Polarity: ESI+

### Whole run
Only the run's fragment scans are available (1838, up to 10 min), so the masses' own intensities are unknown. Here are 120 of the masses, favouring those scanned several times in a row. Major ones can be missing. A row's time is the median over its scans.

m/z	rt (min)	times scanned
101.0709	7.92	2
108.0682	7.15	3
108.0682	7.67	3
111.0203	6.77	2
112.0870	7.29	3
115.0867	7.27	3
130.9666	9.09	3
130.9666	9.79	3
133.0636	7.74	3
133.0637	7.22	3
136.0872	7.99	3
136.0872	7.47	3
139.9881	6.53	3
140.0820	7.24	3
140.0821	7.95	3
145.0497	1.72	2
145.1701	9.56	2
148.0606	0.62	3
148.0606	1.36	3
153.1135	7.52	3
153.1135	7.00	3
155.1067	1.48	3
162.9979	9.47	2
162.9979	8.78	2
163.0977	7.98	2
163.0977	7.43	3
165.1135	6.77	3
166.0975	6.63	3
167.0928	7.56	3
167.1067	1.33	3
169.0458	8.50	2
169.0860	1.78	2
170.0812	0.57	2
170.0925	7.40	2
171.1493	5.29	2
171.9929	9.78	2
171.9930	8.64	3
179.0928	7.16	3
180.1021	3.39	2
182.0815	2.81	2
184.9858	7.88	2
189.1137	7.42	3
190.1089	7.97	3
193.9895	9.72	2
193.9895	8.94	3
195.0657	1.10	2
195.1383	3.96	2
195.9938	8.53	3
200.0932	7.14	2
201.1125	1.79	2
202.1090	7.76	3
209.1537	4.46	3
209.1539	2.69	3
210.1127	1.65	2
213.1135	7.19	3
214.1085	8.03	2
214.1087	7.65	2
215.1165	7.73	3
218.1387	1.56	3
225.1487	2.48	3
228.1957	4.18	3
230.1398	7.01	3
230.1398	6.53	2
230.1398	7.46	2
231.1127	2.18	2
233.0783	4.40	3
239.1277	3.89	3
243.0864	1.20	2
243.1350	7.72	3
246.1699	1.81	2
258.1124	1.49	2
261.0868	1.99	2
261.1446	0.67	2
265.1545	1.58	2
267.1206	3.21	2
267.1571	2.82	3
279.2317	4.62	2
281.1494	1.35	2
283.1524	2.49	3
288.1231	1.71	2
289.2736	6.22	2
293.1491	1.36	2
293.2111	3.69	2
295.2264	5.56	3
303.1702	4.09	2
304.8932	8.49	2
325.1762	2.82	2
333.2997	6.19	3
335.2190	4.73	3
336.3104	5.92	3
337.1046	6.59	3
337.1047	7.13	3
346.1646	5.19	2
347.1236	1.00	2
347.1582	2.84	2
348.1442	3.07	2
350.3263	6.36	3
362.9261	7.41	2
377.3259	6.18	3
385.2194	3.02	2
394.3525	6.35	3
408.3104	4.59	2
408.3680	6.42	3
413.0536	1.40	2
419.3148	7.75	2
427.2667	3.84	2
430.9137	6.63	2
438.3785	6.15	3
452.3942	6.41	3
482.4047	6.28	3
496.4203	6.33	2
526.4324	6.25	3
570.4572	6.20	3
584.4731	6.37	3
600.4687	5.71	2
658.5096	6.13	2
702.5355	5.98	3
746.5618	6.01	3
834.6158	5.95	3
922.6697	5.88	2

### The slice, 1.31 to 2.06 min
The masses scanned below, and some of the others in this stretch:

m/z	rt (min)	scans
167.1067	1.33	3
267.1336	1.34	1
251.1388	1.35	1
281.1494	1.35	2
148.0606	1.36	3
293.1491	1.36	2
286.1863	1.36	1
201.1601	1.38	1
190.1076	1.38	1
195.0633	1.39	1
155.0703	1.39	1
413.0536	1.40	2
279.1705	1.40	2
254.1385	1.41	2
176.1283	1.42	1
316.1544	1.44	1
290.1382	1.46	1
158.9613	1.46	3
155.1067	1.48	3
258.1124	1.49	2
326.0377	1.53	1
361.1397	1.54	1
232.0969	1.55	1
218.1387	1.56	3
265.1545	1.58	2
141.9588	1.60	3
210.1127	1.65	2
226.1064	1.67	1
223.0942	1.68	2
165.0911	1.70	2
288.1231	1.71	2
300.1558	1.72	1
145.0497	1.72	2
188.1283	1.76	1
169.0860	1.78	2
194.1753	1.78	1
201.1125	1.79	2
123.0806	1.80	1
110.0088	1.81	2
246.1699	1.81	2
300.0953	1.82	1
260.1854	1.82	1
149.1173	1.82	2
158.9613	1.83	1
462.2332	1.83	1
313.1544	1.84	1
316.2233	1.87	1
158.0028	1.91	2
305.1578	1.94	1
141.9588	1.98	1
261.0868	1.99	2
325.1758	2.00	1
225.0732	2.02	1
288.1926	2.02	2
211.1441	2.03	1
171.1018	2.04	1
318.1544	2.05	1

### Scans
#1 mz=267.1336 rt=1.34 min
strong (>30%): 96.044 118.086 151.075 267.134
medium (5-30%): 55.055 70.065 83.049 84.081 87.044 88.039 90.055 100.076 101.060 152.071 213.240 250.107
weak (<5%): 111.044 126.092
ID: The ion is C13H19N2O4+. (p = 0.91).
Peak formulas, by exact mass:
- m/z 267.134 precursor
- m/z 250.107 C13H16NO4+
- m/z 152.071 C8H10NO2+
- m/z 151.075 C9H11O2+
- m/z 126.092 C7H12NO+
- m/z 118.086 C5H12NO2+
- m/z 111.044 C6H7O2+
- m/z 101.060 C5H9O2+
- m/z 100.076 C5H10NO+
- m/z 96.044 C5H6NO+
- m/z 90.055 C3H8NO2+
- m/z 88.039 C3H6NO2+
- m/z 87.044 C4H7O2+
- m/z 84.081 C5H10N+
- m/z 83.049 C5H7O+
- m/z 70.065 C4H8N+
- m/z 55.055 C4H7+

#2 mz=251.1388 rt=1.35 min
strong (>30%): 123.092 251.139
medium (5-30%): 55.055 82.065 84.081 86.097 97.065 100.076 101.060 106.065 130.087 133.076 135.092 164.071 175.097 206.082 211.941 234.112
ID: Likely formula C13H18N2O3 ([M+H]+, ion C13H19N2O3+). (p = 0.81).
Peak formulas, by exact mass:
- m/z 251.139 precursor
- m/z 234.112 C13H16NO3+
- m/z 206.082 C11H12NO3+
- m/z 164.071 C9H10NO2+
- m/z 135.092 C8H11N2+
- m/z 133.076 C8H9N2+
- m/z 130.087 C6H12NO2+
- m/z 123.092 C7H11N2+
- m/z 106.065 C7H8N+
- m/z 101.060 C5H9O2+
- m/z 100.076 C5H10NO+
- m/z 97.065 C6H9O+
- m/z 86.097 C5H12N+
- m/z 84.081 C5H10N+
- m/z 82.065 C5H8N+
- m/z 55.055 C4H7+

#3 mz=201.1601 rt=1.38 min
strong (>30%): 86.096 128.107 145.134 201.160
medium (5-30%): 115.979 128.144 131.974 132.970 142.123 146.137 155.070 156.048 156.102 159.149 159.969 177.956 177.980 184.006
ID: C10H20N2O2, [M+H]+: CCC(=O)NCCCCCNC(C)=O or an isomer (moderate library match).
Peak formulas, by exact mass:
- m/z 201.160 precursor
- m/z 159.149 C8H19N2O+
- m/z 145.134 C7H17N2O+
- m/z 142.123 C8H16NO+
- m/z 128.107 C7H14NO+
- m/z 86.096 C5H12N+

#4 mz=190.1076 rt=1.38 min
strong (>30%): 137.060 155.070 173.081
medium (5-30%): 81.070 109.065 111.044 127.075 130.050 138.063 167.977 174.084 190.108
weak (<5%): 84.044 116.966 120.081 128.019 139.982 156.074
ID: Likely formula C8H12O4 ([M+NH4]+, ion C8H16NO4+). (p = 0.96).
Peak formulas, by exact mass:
- m/z 190.108 precursor
- m/z 173.081 C8H13O4+
- m/z 155.070 C8H11O3+
- m/z 137.060 C8H9O2+
- m/z 127.075 C7H11O2+
- m/z 111.044 C6H7O2+
- m/z 109.065 C7H9O+
- m/z 81.070 C6H9+

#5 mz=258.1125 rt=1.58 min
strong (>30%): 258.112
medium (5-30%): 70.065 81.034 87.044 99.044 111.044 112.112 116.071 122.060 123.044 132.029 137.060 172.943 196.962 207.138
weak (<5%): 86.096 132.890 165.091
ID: Best ion formula, uncertain: C15H16NO3+. (p = 0.79).
Peak formulas, by exact mass:
- m/z 258.112 precursor
- m/z 165.091 C10H13O2+
- m/z 137.060 C8H9O2+
- m/z 123.044 C7H7O2+
- m/z 122.060 C7H8NO+
- m/z 116.071 C5H10NO2+
- m/z 111.044 C6H7O2+
- m/z 99.044 C5H7O2+
- m/z 87.044 C4H7O2+
- m/z 81.034 C5H5O+
- m/z 70.065 C4H8N+
Ranked candidates for C15H15NO3 [M+H]+:
- 0.12 N-[(4-hydroxy-3-methoxyphenyl)methyl]benzamide, COc1cc(CNC(=O)c2ccccc2)ccc1O
- 0.88 other

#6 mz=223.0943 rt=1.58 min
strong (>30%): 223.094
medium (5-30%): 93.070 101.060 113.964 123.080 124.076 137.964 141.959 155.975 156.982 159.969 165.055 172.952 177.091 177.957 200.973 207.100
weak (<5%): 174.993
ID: Best ion formula, uncertain: C10H16NaO4+. A better scan would help confirm this. Some main peaks are unassigned, so the spectrum may be mixed.

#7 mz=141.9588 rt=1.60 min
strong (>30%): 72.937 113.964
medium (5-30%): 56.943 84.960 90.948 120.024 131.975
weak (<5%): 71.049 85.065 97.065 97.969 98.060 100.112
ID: Reads as inorganic or metal-containing ion. (p = 0.80)

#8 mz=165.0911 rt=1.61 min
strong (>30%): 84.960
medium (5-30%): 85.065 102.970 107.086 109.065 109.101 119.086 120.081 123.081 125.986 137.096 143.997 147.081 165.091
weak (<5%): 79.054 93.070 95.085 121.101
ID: Losses from the precursor: CO to 137.096. Low-mass fragments fit 137.096 C9H13O+, 123.081 C8H11O+, 120.081 C8H10N+, 119.086 C9H11+, 109.101 C8H13+, 109.065 C7H9O+, 107.086 C8H11+, 85.065 C5H9O+. Often a marker: 120.081 (phenylalanine immonium); isomers are possible.

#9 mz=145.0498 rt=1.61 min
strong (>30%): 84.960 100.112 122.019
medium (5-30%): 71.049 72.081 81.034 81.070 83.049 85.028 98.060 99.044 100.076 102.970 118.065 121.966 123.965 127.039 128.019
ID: The ion is C6H9O4+. Some main peaks are unassigned, so the spectrum may be mixed.

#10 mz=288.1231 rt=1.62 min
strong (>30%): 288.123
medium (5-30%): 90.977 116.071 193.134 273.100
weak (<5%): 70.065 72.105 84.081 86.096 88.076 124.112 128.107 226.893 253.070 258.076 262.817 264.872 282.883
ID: Best ion formula, uncertain: C16H18NO4+. (p = 0.80).
Peak formulas, by exact mass:
- m/z 288.123 precursor
- m/z 273.100 C15H15NO4+•
- m/z 258.076 C14H12NO4+
- m/z 124.112 C8H14N+
- m/z 116.071 C5H10NO2+
- m/z 88.076 C4H10NO+
- m/z 86.096 C5H12N+
- m/z 84.081 C5H10N+
- m/z 70.065 C4H8N+

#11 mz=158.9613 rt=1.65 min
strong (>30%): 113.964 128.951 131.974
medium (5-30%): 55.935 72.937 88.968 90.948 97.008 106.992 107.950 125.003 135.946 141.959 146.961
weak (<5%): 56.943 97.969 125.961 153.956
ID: Reads as salt cluster ion. (p = 0.80)

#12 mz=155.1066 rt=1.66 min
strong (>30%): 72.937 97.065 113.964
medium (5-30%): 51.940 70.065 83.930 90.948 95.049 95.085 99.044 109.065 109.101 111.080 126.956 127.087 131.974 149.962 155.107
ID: Losses from the precursor: CH2O2 to 109.101, C2H6O to 109.065, C4H8 to 99.044, C2H4O2 to 95.085. Low-mass fragments fit 127.087 C6H11N2O+, 111.080 C7H11O+, 109.101 C8H13+, 109.065 C7H9O+, 99.044 C5H7O2+, 97.065 C6H9O+, 95.085 C7H11+, 95.049 C6H7O+.

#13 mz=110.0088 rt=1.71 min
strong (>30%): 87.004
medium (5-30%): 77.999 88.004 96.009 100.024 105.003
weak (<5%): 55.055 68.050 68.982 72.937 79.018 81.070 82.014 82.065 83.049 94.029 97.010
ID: Reads as magnesium adduct ion (MgC3H4NO2+). (p = 0.94)

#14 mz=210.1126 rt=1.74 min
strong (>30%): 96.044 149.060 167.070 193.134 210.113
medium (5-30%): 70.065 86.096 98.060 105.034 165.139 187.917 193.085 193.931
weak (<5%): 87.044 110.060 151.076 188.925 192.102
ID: The ion is C11H16NO3+. (p = 0.98).
Peak formulas, by exact mass:
- m/z 210.113 precursor
- m/z 192.102 C11H14NO2+
- m/z 167.070 C9H11O3+
- m/z 151.076 C9H11O2+
- m/z 149.060 C9H9O2+
- m/z 110.060 C6H8NO+
- m/z 105.034 C7H5O+
- m/z 98.060 C5H8NO+
- m/z 96.044 C5H6NO+
- m/z 87.044 C4H7O2+
- m/z 86.096 C5H12N+
- m/z 70.065 C4H8N+

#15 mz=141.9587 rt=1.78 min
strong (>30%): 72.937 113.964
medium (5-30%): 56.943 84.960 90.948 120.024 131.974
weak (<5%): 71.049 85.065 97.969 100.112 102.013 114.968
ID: Reads as inorganic or metal-containing ion. (p = 0.80)

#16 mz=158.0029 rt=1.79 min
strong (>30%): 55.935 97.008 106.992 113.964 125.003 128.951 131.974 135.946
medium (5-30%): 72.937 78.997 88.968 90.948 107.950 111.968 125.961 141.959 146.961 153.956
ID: Reads as iron adduct ion (FeC5H10O2+). (p = 0.97)

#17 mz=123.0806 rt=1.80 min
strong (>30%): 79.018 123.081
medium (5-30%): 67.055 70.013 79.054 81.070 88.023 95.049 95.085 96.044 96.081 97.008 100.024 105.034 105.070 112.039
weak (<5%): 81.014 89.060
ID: Likely formula C8H10O ([M+H]+, ion C8H11O+). (p = 0.83).
Peak formulas, by exact mass:
- m/z 123.081 precursor
- m/z 105.070 C8H9+
- m/z 95.085 C7H11+
- m/z 95.049 C6H7O+
- m/z 81.070 C6H9+
- m/z 79.054 C6H7+
- m/z 79.018 C5H3O+
- m/z 67.055 C5H7+
Ranked candidates for C8H10O [M+H]+:
- 0.12 1-Phenylethanol, CC(O)c1ccccc1
- 0.05 2-Phenylethanol, OCCc1ccccc1
- 0.05 2-Methylbenzyl alcohol, Cc1ccccc1CO
- 0.78 other

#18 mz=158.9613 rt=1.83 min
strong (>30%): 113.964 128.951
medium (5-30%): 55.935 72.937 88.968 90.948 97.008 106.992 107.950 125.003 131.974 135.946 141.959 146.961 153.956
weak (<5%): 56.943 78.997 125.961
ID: Reads as salt cluster ion. (p = 0.80)

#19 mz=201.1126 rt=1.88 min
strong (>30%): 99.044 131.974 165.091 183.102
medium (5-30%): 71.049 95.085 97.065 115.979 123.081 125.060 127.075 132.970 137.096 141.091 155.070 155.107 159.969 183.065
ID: The ion is C10H17O4+. (p = 1.00).
Peak formulas, by exact mass:
- m/z 183.102 C10H15O3+
- m/z 165.091 C10H13O2+
- m/z 155.107 C9H15O2+
- m/z 155.070 C8H11O3+
- m/z 141.091 C8H13O2+
- m/z 137.096 C9H13O+
- m/z 127.075 C7H11O2+
- m/z 125.060 C7H9O2+
- m/z 123.081 C8H11O+
- m/z 99.044 C5H7O2+
- m/z 97.065 C6H9O+
- m/z 95.085 C7H11+
- m/z 71.049 C4H7O+

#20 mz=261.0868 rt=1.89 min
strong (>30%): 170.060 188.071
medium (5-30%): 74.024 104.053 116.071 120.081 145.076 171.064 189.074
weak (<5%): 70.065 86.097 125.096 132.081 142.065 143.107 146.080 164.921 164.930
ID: [M+H]+ of C13H12N2O4; best candidate, uncertain: O=C(O)C1Cc2c([nH]c3ccccc23)C(C(=O)O)N1. (p = 0.70).
Peak formulas, by exact mass:
- m/z 188.071 C11H10NO2+
- m/z 170.060 C11H8NO+
- m/z 145.076 C9H9N2+
- m/z 142.065 C10H8N+
- m/z 120.081 C8H10N+
- m/z 74.024 C2H4NO2+
Ranked candidates for C13H12N2O4 [M+H]+:
- 0.70 O=C(O)C1Cc2c([nH]c3ccccc23)C(C(=O)O)N1
- 0.30 other

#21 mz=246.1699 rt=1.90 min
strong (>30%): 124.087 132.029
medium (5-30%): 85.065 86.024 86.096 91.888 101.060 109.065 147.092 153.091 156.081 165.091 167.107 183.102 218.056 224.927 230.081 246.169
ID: Best ion formula, uncertain: C12H24NO4+. A better scan would help confirm this.

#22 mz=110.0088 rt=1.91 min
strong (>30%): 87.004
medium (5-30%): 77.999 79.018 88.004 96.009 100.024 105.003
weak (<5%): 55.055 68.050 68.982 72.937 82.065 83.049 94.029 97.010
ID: Reads as magnesium adduct ion (MgC3H4NO2+). (p = 0.94)

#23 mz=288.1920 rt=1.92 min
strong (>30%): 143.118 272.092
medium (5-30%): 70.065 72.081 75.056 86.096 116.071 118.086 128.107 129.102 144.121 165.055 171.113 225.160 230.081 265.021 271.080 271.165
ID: Likely formula C13H25N3O4 ([M+H]+, ion C13H26N3O4+). (p = 0.97).
Peak formulas, by exact mass:
- m/z 271.165 C13H23N2O4+
- m/z 225.160 C12H21N2O2+
- m/z 171.113 C8H15N2O2+
- m/z 143.118 C7H15N2O+
- m/z 129.102 C6H13N2O+
- m/z 128.107 C7H14NO+
- m/z 118.086 C5H12NO2+
- m/z 116.071 C5H10NO2+
- m/z 86.096 C5H12N+
- m/z 75.056 C2H7N2O+
- m/z 72.081 C4H10N+
- m/z 70.065 C4H8N+
Ranked candidates for C13H25N3O4 [M+H]+:
- 0.24 Gly-Ile-Val, CCC(C)C(NC(=O)CN)C(=O)NC(C(=O)O)C(C)C
- 0.04 Gly-Leu-Val, CC(C)CC(NC(=O)CN)C(=O)NC(C(=O)O)C(C)C
- 0.72 other

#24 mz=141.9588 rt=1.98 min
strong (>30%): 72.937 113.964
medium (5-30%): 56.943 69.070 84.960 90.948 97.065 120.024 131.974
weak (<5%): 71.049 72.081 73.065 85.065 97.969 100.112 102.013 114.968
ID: Reads as inorganic or metal-containing ion. (p = 0.80)

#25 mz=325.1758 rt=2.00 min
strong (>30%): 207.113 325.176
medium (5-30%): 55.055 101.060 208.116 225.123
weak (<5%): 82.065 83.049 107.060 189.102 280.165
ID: Best ion formula, uncertain: C16H25N2O5+. A better scan would help confirm this. (p = 0.82).
Peak formulas, by exact mass:
- m/z 325.176 precursor
- m/z 225.123 C11H17N2O3+
- m/z 207.113 C11H15N2O2+
- m/z 189.102 C11H13N2O+
- m/z 107.060 C6H7N2+
- m/z 101.060 C5H9O2+
- m/z 83.049 C5H7O+
- m/z 55.055 C4H7+

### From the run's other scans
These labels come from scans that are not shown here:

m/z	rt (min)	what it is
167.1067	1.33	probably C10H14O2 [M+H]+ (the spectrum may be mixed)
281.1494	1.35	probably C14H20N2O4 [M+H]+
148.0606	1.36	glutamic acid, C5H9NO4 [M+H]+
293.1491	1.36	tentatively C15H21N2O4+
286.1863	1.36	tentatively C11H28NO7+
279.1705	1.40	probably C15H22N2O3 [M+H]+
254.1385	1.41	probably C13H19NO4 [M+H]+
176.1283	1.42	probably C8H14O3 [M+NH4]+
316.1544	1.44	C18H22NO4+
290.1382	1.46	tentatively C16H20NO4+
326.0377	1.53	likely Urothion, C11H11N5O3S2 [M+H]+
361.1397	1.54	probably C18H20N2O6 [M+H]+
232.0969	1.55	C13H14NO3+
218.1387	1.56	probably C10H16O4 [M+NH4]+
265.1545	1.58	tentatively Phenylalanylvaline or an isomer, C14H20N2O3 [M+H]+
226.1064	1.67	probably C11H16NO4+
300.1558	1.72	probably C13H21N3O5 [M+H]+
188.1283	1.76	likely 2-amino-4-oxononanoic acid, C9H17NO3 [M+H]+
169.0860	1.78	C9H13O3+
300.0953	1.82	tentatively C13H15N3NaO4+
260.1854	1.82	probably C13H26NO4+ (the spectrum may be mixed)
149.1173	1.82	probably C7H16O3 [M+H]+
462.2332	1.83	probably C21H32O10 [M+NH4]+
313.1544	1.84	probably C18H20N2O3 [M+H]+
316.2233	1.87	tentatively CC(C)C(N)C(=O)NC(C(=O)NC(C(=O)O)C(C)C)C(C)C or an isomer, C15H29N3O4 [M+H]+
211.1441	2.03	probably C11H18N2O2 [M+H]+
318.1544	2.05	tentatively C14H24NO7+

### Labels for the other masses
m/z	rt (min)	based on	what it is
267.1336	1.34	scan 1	C13H19N2O4+
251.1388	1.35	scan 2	probably C13H18N2O3 [M+H]+
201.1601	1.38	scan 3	tentatively CCC(=O)NCCCCCNC(C)=O or an isomer, C10H20N2O2 [M+H]+
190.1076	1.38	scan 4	probably C8H12O4 [M+NH4]+
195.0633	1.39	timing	probably [M+Na]+ of the molecule that gives 190.1076 (C8H12O4)
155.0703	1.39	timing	probably [M+H-H2O]+ of the molecule that gives 190.1076 (C8H12O4)
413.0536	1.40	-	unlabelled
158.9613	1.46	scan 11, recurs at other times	probably a salt cluster ion (perhaps background, or a peak's tail)
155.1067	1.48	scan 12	unlabelled
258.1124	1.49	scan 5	tentatively C15H16NO3+
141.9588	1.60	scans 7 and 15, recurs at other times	probably an inorganic or metal-containing ion (perhaps background, or a peak's tail)
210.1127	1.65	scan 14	C11H16NO3+
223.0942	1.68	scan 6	tentatively C10H16NaO4+ (the spectrum may be mixed)
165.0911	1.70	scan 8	unlabelled
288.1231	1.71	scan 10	tentatively C16H18NO4+
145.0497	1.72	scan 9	probably C6H9O4+ (the spectrum may be mixed)
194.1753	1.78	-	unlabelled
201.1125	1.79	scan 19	C10H17O4+
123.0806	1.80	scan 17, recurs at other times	probably C8H10O [M+H]+ (perhaps background, or a peak's tail)
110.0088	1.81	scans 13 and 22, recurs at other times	probably a magnesium adduct ion (perhaps background, or a peak's tail)
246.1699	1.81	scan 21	tentatively C12H24NO4+
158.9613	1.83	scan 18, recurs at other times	probably a salt cluster ion (perhaps background, or a peak's tail)
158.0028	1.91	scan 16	probably an iron adduct ion
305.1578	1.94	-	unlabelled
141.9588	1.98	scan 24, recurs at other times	probably an inorganic or metal-containing ion (perhaps background, or a peak's tail)
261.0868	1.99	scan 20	tentatively O=C(O)C1Cc2c([nH]c3ccccc23)C(C(=O)O)N1, C13H12N2O4 [M+H]+
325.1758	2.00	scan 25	tentatively C16H25N2O5+
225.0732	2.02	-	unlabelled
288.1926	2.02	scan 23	probably C13H25N3O4 [M+H]+
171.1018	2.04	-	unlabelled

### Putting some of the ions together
- At 1.38 min, 3 masses probably come from one molecule, C8H12O4: 190.1076 [M+NH4]+, 195.0633 [M+Na]+ and 155.0703 [M+H-H2O]+.